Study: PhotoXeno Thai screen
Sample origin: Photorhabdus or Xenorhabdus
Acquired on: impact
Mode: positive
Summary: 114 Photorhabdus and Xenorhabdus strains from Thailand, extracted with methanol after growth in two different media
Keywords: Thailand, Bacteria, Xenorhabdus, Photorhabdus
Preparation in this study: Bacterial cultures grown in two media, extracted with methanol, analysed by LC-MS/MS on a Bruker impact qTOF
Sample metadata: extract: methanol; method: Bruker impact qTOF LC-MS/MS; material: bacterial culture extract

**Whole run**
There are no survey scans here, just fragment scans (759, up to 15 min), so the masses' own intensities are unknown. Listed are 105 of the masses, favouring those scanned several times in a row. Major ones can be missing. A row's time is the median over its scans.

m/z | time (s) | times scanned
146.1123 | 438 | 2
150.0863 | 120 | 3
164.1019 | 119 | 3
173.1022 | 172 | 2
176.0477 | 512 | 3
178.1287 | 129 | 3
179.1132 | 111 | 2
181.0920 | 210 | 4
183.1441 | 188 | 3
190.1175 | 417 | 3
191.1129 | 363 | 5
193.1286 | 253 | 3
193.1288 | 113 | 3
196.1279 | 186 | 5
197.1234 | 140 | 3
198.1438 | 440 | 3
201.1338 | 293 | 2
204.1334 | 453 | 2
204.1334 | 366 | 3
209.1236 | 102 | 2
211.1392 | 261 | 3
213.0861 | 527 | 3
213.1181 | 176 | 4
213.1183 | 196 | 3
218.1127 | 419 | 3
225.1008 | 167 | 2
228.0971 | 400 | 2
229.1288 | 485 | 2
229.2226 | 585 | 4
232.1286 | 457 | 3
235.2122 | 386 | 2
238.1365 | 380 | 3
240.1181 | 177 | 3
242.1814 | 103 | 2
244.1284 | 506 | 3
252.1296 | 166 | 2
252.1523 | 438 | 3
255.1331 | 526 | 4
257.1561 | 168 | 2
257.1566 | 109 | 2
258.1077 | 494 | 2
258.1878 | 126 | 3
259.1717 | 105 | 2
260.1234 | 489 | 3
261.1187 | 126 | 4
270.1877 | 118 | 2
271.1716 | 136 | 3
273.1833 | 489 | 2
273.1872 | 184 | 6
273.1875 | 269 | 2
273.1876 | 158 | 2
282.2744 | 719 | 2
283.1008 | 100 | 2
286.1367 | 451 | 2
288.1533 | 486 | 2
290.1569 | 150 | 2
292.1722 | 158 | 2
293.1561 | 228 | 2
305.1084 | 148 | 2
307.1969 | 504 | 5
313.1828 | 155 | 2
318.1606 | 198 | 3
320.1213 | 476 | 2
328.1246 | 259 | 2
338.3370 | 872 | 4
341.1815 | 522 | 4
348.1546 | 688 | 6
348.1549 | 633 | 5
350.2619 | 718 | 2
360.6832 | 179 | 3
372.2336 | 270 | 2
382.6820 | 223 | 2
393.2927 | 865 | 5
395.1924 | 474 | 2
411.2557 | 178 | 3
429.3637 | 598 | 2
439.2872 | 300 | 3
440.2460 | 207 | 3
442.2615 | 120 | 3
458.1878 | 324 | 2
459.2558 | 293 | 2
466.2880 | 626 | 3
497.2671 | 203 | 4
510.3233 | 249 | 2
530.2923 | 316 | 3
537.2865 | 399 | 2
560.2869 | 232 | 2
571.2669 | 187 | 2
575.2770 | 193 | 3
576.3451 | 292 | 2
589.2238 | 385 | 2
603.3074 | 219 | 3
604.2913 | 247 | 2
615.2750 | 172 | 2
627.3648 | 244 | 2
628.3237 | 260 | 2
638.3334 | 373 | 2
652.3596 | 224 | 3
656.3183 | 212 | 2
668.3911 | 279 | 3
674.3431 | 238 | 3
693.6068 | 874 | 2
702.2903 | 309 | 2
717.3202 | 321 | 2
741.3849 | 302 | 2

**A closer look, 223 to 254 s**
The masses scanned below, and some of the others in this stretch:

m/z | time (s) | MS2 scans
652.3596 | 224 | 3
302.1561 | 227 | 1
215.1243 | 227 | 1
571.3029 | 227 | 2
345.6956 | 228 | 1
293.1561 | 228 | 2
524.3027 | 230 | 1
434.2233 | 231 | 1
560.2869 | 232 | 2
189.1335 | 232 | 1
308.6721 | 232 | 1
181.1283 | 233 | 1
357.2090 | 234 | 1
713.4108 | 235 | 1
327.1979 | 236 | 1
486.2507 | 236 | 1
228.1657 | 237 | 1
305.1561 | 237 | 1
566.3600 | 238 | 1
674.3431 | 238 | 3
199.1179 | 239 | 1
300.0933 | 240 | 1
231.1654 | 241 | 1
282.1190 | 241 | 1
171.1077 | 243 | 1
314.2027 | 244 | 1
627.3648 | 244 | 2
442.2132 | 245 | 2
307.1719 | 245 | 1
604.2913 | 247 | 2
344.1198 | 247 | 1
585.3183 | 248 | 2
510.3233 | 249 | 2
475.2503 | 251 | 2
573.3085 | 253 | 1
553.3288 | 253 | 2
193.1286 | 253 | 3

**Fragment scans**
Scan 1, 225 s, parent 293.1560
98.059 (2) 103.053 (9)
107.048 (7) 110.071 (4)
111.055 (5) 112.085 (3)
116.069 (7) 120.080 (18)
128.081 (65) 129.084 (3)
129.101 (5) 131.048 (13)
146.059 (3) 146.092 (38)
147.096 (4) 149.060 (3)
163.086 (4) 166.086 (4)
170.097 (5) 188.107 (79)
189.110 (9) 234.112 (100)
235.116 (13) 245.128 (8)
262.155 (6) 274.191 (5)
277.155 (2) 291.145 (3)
C14H21N4O3+; most likely C14H20N4O3 as [M+H]+. No structure assigned. Likely class: Carboxylic acids and derivatives.
Fragment ions:
- 234.112: C13H16NO3+ loss of CH5N3
- 188.107: C12H14NO+ loss of C2H7N3O2
- 170.097: C12H12N+ loss of C2H9N3O3
- 166.086: C9H12NO2+ loss of C5H9N3O
- 163.086: C9H11N2O+ loss of C5H10N2O2
- 146.092: C5H12N3O2+ loss of C9H9NO
- 131.048: C9H7O+ loss of C5H14N4O2
- 129.101: C6H13N2O+ loss of C8H8N2O2
- 128.081: C5H10N3O+ loss of C9H11NO2
- 116.069: C5H10NO2+ loss of C9H11N3O
- 111.055: C5H7N2O+ loss of C9H14N2O2
- 107.048: C7H7O+ loss of C7H14N4O2
- 103.053: C8H7+ loss of C6H14N4O3
Possible structures for C14H20N4O3 [M+H]+ (probability):
- N=C(N)NCCCC(=O)NC(Cc1ccccc1)C(=O)O (in silico): 16%
- something else: 84%

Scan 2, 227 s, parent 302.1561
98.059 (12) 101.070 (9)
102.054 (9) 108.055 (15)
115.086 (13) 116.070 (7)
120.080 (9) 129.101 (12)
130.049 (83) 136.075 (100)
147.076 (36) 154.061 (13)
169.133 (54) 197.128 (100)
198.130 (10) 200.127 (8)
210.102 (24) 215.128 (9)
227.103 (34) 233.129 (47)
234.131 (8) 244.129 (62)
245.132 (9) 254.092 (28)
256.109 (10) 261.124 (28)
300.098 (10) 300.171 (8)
Low-mass fragments fit 116.070 C5H10NO2+, 115.086 C5H11N2O+, 102.054 C4H8NO2+, 101.070 C4H9N2O+.

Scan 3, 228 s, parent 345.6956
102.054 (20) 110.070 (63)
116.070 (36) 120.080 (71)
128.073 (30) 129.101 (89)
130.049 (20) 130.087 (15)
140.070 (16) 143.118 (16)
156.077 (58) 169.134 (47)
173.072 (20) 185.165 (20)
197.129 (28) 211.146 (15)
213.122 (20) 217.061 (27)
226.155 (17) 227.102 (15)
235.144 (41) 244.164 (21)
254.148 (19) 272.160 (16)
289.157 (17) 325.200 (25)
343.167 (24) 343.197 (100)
Low-mass fragments fit 116.070 C5H10NO2+, 102.054 C4H8NO2+.

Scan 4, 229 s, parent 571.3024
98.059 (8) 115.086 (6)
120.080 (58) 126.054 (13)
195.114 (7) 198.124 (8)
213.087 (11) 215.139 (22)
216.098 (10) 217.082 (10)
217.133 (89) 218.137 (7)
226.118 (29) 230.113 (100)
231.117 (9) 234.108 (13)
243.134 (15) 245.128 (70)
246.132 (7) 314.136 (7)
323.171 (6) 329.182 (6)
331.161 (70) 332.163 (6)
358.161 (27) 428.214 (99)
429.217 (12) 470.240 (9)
[M+H]+ of C25H42N6O9; a weak lead is CCC(C)C(NC(=O)C(N)CCC(=O)O)C(=O)NC(C(=O)N1CCCC1C(=O)NC(CC(N)=O)C(=O)O)C(C)C or something close to it. This scan alone may not settle the call.
Fragment ions:
- 358.161: C15H24N3O7+
- 234.108: C8H16N3O5+
- 226.118: C10H16N3O3+
- 217.133: C13H17N2O+
- 215.139: C10H19N2O3+
- 126.054: C6H8NO2+
- 115.086: C5H11N2O+
- 98.059: C5H8NO+
Possible structures for C25H42N6O9 [M+H]+ (probability):
- CCC(C)C(NC(=O)C(N)CCC(=O)O)C(=O)NC(C(=O)N1CCCC1C(=O)NC(CC(N)=O)C(=O)O)C(C)C: 11%
- something else: 89%

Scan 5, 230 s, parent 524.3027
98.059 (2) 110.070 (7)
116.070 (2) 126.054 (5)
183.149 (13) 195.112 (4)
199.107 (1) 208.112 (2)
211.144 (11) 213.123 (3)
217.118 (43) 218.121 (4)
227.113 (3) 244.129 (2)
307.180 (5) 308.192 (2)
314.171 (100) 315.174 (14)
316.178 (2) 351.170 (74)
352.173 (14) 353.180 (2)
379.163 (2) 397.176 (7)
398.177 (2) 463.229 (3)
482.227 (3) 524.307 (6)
C25H42N5O7+; most likely C25H41N5O7 as [M+H]+. No structure assigned.
Fragment ions:
- 524.307: C25H42N5O7+ precursor
- 217.118: C9H17N2O4+
- 211.144: C11H19N2O2+
- 183.149: C10H19N2O+
- 126.054: C6H8NO2+
- 110.070: C5H8N3+
Possible structures for C25H41N5O7 [M+H]+ (probability):
- CCC(C)C(NC(=O)C1CCCN1)C(=O)N1CCCC1C(=O)N1CCCC1C(=O)NC(C(=O)O)C(C)O (in silico): 16%
- CC(C)CC(NC(=O)C1CCCN1)C(=O)N1CCCC1C(=O)N1CCCC1C(=O)NC(C(=O)O)C(C)O (in silico): 8%
- something else: 76%

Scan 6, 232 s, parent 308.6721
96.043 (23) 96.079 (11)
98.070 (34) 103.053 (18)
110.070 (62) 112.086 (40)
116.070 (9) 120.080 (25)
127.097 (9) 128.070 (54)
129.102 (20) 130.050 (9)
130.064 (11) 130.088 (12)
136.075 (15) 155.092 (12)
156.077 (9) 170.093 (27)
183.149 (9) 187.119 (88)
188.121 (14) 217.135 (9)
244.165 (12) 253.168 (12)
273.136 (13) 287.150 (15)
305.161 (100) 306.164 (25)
Unassigned.

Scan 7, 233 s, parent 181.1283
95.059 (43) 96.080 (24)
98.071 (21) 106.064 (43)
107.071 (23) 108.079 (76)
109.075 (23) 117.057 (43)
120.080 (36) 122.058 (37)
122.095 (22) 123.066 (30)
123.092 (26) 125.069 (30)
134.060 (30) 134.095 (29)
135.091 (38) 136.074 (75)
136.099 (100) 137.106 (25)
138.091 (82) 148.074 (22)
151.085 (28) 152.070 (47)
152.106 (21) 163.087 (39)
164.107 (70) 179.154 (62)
No annotation.

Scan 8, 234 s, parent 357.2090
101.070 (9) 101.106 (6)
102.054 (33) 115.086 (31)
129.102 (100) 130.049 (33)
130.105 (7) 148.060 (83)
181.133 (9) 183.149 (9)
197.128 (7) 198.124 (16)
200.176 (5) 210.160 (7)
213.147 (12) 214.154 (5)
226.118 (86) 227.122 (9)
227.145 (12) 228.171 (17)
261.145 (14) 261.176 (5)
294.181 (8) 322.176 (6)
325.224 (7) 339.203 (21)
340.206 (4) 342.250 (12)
C16H29N4O5+; most likely C16H28N4O5 as [M+H]+. No structure assigned.
Fragment ions:
- 339.203: C16H27N4O4+ loss of H2O
- 322.176: C16H24N3O4+ loss of H2O + NH3
- 294.181: C15H24N3O3+ loss of CH5NO2
- 261.145: C11H21N2O5+ loss of C5H8N2
- 228.171: C11H22N3O2+ loss of C5H7NO3
- 226.118: C10H16N3O3+ loss of C6H13NO2
- 214.154: C10H20N3O2+ loss of C6H9NO3
- 213.147: C12H21O3+ loss of C4H8N4O2
- 210.160: C11H20N3O+ loss of C5H9NO4
- 200.176: C10H22N3O+ loss of C6H7NO4
- 198.124: C9H16N3O2+ loss of C7H13NO3
- 197.128: C10H17N2O2+ loss of C6H12N2O3
- 183.149: C10H19N2O+ loss of C6H10N2O4
- 181.133: C10H17N2O+ loss of C6H12N2O4
- 148.060: C5H10NO4+
- 130.049: C5H8NO3+
- 129.102: C6H13N2O+
- 115.086: C5H11N2O+
- 102.054: C4H8NO2+
- 101.106: C5H13N2+
- 101.070: C4H9N2O+
Possible structures for C16H28N4O5 [M+H]+ (probability):
- Pro-Gln-Ile, CCC(C)C(NC(=O)C(CCC(N)=O)NC(=O)C1CCCN1)C(=O)O: 17%
- something else: 83%

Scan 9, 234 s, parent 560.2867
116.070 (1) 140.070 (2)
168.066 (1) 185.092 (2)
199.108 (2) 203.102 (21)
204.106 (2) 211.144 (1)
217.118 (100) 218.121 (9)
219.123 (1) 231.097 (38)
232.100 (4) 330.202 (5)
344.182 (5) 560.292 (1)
C24H42N5O10+; most likely C24H41N5O10 as [M+H]+. No structure assigned. Likely class: Polypeptides.
Fragment ions:
- 560.292: C24H42N5O10+ precursor
- 344.182: C15H26N3O6+
- 231.097: C9H15N2O5+
- 217.118: C9H17N2O4+
- 203.102: C8H15N2O4+
Possible structures for C24H41N5O10 [M+H]+ (probability):
- CCC(C)C(NC(=O)C(CCC(=O)O)NC(=O)C(N)C(C)O)C(=O)N1CCCC1C(=O)NC(C(=O)O)C(C)O (in silico): 12%
- CC(C)CC(NC(=O)C(CCC(=O)O)NC(=O)C(N)C(C)O)C(=O)N1CCCC1C(=O)NC(C(=O)O)C(C)O (in silico): 7%
- something else: 81%

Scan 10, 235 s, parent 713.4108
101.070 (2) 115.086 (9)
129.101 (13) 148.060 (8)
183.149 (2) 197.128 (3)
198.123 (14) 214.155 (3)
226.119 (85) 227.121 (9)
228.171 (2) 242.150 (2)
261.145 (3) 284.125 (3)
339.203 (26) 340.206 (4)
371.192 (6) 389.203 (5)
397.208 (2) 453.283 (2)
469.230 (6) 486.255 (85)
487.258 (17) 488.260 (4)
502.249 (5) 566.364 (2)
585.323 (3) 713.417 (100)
C32H57N8O10+; most likely C32H56N8O10 as [M+H]+. No structure assigned. Likely class: Carboxylic acids and derivatives.
Fragment ions:
- 713.417: C32H57N8O10+ precursor
- 502.249: C21H36N5O9+
- 486.255: C21H36N5O8+
- 198.123: C9H16N3O2+
- 129.101: C6H13N2O+
- 115.086: C5H11N2O+
Possible structures for C32H56N8O10 [M+H]+ (probability):
- CC(C)CC(NC(=O)C(CCC(N)=O)NC(=O)C1CCCN1C(=O)C(NC(=O)C(N)CCCCN)C(C)C)C(=O)NC(CCC(=O)O)C(=O)O (in silico): 8%
- CCC(C)C(NC(=O)C(CCC(N)=O)NC(=O)C1CCCN1C(=O)C(NC(=O)C(N)CCCCN)C(C)C)C(=O)NC(CCC(=O)O)C(=O)O (in silico): 3%
- something else: 89%

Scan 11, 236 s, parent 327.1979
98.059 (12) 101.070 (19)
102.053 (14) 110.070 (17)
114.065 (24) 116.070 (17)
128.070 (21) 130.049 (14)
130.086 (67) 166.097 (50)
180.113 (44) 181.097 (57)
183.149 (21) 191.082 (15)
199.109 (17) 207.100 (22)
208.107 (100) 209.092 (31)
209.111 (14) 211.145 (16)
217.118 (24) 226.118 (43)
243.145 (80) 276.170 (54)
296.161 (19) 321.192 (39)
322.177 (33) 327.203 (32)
Low-mass fragments fit 116.070 C5H10NO2+, 102.053 C4H8NO2+, 101.070 C4H9N2O+.

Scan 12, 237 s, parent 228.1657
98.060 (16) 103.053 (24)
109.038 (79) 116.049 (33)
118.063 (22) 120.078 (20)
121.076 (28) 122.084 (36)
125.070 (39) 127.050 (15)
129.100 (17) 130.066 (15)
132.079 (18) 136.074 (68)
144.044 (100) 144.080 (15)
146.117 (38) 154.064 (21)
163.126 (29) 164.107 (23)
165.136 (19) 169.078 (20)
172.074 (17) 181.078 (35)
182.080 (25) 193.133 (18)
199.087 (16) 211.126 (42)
Unknown.

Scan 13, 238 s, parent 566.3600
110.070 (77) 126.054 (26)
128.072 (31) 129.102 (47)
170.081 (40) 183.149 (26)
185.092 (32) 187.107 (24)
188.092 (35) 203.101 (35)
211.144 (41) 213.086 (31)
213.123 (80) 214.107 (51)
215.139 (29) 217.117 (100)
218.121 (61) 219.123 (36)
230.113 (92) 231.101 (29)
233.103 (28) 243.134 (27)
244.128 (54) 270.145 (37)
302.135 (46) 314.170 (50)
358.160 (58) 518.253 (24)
Not annotated.

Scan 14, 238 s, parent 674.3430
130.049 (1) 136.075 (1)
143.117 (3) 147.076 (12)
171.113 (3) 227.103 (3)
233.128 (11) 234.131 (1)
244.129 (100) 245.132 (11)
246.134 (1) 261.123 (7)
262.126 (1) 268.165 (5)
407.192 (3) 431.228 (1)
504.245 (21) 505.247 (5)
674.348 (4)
[M+H]+ of C32H47N7O9; a weak lead is CC(N)C(=O)NC(C(=O)N1CCCC1C(=O)NC(Cc1ccc(O)cc1)C(=O)N1CCCC1C(=O)NC(CCC(N)=O)C(=O)O)C(C)C or something close to it.
Fragment ions:
- 674.348: C32H48N7O9+ precursor
- 233.128: C13H17N2O2+
- 147.076: C5H11N2O3+

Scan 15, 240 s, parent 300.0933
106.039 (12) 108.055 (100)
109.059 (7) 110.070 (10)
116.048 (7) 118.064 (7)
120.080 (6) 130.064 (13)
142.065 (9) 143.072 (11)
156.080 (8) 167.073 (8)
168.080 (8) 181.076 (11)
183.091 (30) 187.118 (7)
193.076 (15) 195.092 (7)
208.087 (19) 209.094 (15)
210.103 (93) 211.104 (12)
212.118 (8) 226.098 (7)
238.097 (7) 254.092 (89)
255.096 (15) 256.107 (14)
Unknown.

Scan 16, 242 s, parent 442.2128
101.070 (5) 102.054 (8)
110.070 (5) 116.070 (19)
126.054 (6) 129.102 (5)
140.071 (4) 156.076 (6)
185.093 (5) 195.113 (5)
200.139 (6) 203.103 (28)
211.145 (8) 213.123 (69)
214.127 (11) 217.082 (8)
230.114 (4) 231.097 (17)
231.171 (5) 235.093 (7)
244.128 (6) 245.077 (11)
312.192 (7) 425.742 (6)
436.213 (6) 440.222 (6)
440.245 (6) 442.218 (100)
Low-mass fragments fit 116.070 C5H10NO2+, 102.054 C4H8NO2+, 101.070 C4H9N2O+. Formula candidates: C24H32N3O3S+ 0.18.

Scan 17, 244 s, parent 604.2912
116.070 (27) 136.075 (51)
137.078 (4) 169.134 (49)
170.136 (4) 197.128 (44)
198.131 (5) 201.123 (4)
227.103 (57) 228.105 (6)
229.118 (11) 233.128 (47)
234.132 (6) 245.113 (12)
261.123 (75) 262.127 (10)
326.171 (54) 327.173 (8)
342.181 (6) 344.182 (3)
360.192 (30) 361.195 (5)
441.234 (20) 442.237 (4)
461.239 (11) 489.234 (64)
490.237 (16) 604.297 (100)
[M+H]+ of C29H41N5O9; probably beta-casochemotide-1, CC(C)C(NC(=O)C1CCCN1C(=O)C(N)Cc1ccc(O)cc1)C(=O)NC(CCC(=O)O)C(=O)N1CCCC1C(=O)O or a near isomer.
Fragment ions:
- 604.297: C29H42N5O9+ precursor
- 489.234: C24H33N4O7+ loss of C5H9NO2
- 229.118: C10H17N2O4+
- 227.103: C10H15N2O4+
- 201.123: C9H17N2O3+
- 197.128: C10H17N2O2+
- 169.134: C9H17N2O+
- 136.075: C8H10NO+
- 116.070: C5H10NO2+

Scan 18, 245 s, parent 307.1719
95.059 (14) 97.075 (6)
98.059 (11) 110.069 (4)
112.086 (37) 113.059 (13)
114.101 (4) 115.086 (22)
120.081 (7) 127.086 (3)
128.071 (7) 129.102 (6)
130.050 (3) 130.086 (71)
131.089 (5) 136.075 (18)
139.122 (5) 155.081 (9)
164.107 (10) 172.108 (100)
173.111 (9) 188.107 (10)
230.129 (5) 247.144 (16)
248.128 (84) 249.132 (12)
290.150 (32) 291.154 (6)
Tentatively COC(=O)C(CCCN=C(N)N)NC(=O)Cc1ccccc1 (C15H22N4O3, [M+H]+).
Fragment ions:
- 290.150: C15H20N3O3+ loss of NH3
- 248.128: C14H18NO3+ loss of CH5N3
- 247.144: C14H19N2O2+ loss of CH4N2O
- 230.129: C13H16N3O+ loss of C2H7NO2
- 188.107: C12H14NO+ loss of C3H9N3O2
- 172.108: C7H14N3O2+ loss of C8H9NO
- 164.107: C10H14NO+ loss of C5H9N3O2
- 155.081: C7H11N2O2+ loss of C8H12N2O
- 139.122: C8H15N2+ loss of C7H8N2O3
- 136.075: C8H10NO+ loss of C7H13N3O2
- 130.086: C6H12NO2+ loss of C9H11N3O
- 129.102: C6H13N2O+ loss of C9H10N2O2
- 128.071: C6H10NO2+ loss of C9H13N3O
- 115.086: C5H11N2O+ loss of C10H12N2O2
- 113.059: C6H9O2+ loss of C9H14N4O
- 112.086: C5H10N3+ loss of C10H13NO3
- 98.059: C5H8NO+
- 97.075: C5H9N2+
- 95.059: C5H7N2+
Possible structures for C15H22N4O3 [M+H]+ (probability):
- COC(=O)C(CCCN=C(N)N)NC(=O)Cc1ccccc1: 57%
- something else: 43%

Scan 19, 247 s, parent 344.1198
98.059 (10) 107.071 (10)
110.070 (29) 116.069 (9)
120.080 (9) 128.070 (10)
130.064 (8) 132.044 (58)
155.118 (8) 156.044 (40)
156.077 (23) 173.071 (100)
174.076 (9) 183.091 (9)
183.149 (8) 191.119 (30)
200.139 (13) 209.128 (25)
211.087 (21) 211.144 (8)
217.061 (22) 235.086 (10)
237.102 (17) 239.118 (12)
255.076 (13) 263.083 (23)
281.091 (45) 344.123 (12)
Low-mass fragments fit 116.069 C5H10NO2+. Formula candidates: C15H20F2N3O2S+ 0.46.

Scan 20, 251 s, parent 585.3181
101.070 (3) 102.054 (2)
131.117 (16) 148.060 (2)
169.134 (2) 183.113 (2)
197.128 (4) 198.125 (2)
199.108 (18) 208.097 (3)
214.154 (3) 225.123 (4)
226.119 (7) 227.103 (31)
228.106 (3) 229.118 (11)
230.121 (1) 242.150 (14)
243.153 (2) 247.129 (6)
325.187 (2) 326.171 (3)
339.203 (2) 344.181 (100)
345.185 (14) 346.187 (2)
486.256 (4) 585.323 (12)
C26H45N6O9+; most likely C26H44N6O9 as [M+H]+. No structure assigned. Likely class: Carboxylic acids and derivatives.
Fragment ions:
- 585.323: C26H45N6O9+ precursor
- 199.108: C9H15N2O3+
- 197.128: C10H17N2O2+
- 131.117: C6H15N2O+
Possible structures for C26H44N6O9 [M+H]+ (probability):
- CC(C)CC(N)C(=O)NC(CCC(N)=O)C(=O)N1CCCC1C(=O)NC(CCC(=O)O)C(=O)NC(C(=O)O)C(C)C (in silico): 11%
- CCC(C)C(N)C(=O)NC(CCC(N)=O)C(=O)N1CCCC1C(=O)NC(CCC(=O)O)C(=O)NC(C(=O)O)C(C)C (in silico): 7%
- something else: 82%

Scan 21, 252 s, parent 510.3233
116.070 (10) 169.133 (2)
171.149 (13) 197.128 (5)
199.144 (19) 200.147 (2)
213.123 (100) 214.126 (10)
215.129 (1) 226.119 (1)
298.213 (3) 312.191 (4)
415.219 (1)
[M+H]+ of C25H43N5O6; probably CC(C)C(N)C(=O)NC(C(=O)NC(C(=O)N1CCCC1C(=O)N1CCCC1C(=O)O)C(C)C)C(C)C or a near isomer. Likely class: Polypeptides.
Fragment ions:
- 312.191: C15H26N3O4+ loss of C10H18N2O2
- 213.123: C10H17N2O3+
- 199.144: C10H19N2O2+
- 197.128: C10H17N2O2+
- 171.149: C9H19N2O+
- 116.070: C5H10NO2+

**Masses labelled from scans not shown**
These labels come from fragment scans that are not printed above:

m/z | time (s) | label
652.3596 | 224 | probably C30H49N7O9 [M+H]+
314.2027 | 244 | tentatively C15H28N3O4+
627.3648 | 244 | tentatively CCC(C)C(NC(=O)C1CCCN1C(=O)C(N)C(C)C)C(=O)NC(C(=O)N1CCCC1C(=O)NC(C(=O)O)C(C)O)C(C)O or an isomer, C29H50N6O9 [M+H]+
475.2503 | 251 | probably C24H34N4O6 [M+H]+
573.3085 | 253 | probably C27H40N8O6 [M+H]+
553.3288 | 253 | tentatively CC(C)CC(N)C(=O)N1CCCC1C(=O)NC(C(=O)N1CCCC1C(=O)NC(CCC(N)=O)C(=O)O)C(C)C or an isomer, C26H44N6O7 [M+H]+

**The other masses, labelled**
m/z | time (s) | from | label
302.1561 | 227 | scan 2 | unknown
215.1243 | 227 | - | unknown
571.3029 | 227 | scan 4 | tentatively CCC(C)C(NC(=O)C(N)CCC(=O)O)C(=O)NC(C(=O)N1CCCC1C(=O)NC(CC(N)=O)C(=O)O)C(C)C or an isomer, C25H42N6O9 [M+H]+
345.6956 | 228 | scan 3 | unknown
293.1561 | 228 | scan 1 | probably C14H20N4O3 [M+H]+
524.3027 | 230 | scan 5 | probably C25H41N5O7 [M+H]+
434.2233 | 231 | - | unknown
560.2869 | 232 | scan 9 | probably C24H41N5O10 [M+H]+
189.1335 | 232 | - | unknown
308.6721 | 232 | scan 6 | unknown
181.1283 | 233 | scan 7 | unknown
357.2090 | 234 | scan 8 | probably C16H28N4O5 [M+H]+
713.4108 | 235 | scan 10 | probably C32H56N8O10 [M+H]+
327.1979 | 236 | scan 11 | unknown
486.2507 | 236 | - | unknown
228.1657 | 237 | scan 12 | unknown
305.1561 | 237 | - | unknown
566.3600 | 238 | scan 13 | unknown
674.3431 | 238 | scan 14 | tentatively CC(N)C(=O)NC(C(=O)N1CCCC1C(=O)NC(Cc1ccc(O)cc1)C(=O)N1CCCC1C(=O)NC(CCC(N)=O)C(=O)O)C(C)C or an isomer, C32H47N7O9 [M+H]+
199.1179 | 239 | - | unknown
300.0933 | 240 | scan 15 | unknown
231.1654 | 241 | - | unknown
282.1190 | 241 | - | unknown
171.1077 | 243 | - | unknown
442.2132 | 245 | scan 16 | unknown
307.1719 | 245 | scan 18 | tentatively COC(=O)C(CCCN=C(N)N)NC(=O)Cc1ccccc1, C15H22N4O3 [M+H]+
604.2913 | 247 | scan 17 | likely beta-casochemotide-1 or an isomer, C29H41N5O9 [M+H]+
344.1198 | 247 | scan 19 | unknown
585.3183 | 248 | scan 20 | probably C26H44N6O9 [M+H]+
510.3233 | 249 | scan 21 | likely CC(C)C(N)C(=O)NC(C(=O)NC(C(=O)N1CCCC1C(=O)N1CCCC1C(=O)O)C(C)C)C(C)C or an isomer, C25H43N5O6 [M+H]+
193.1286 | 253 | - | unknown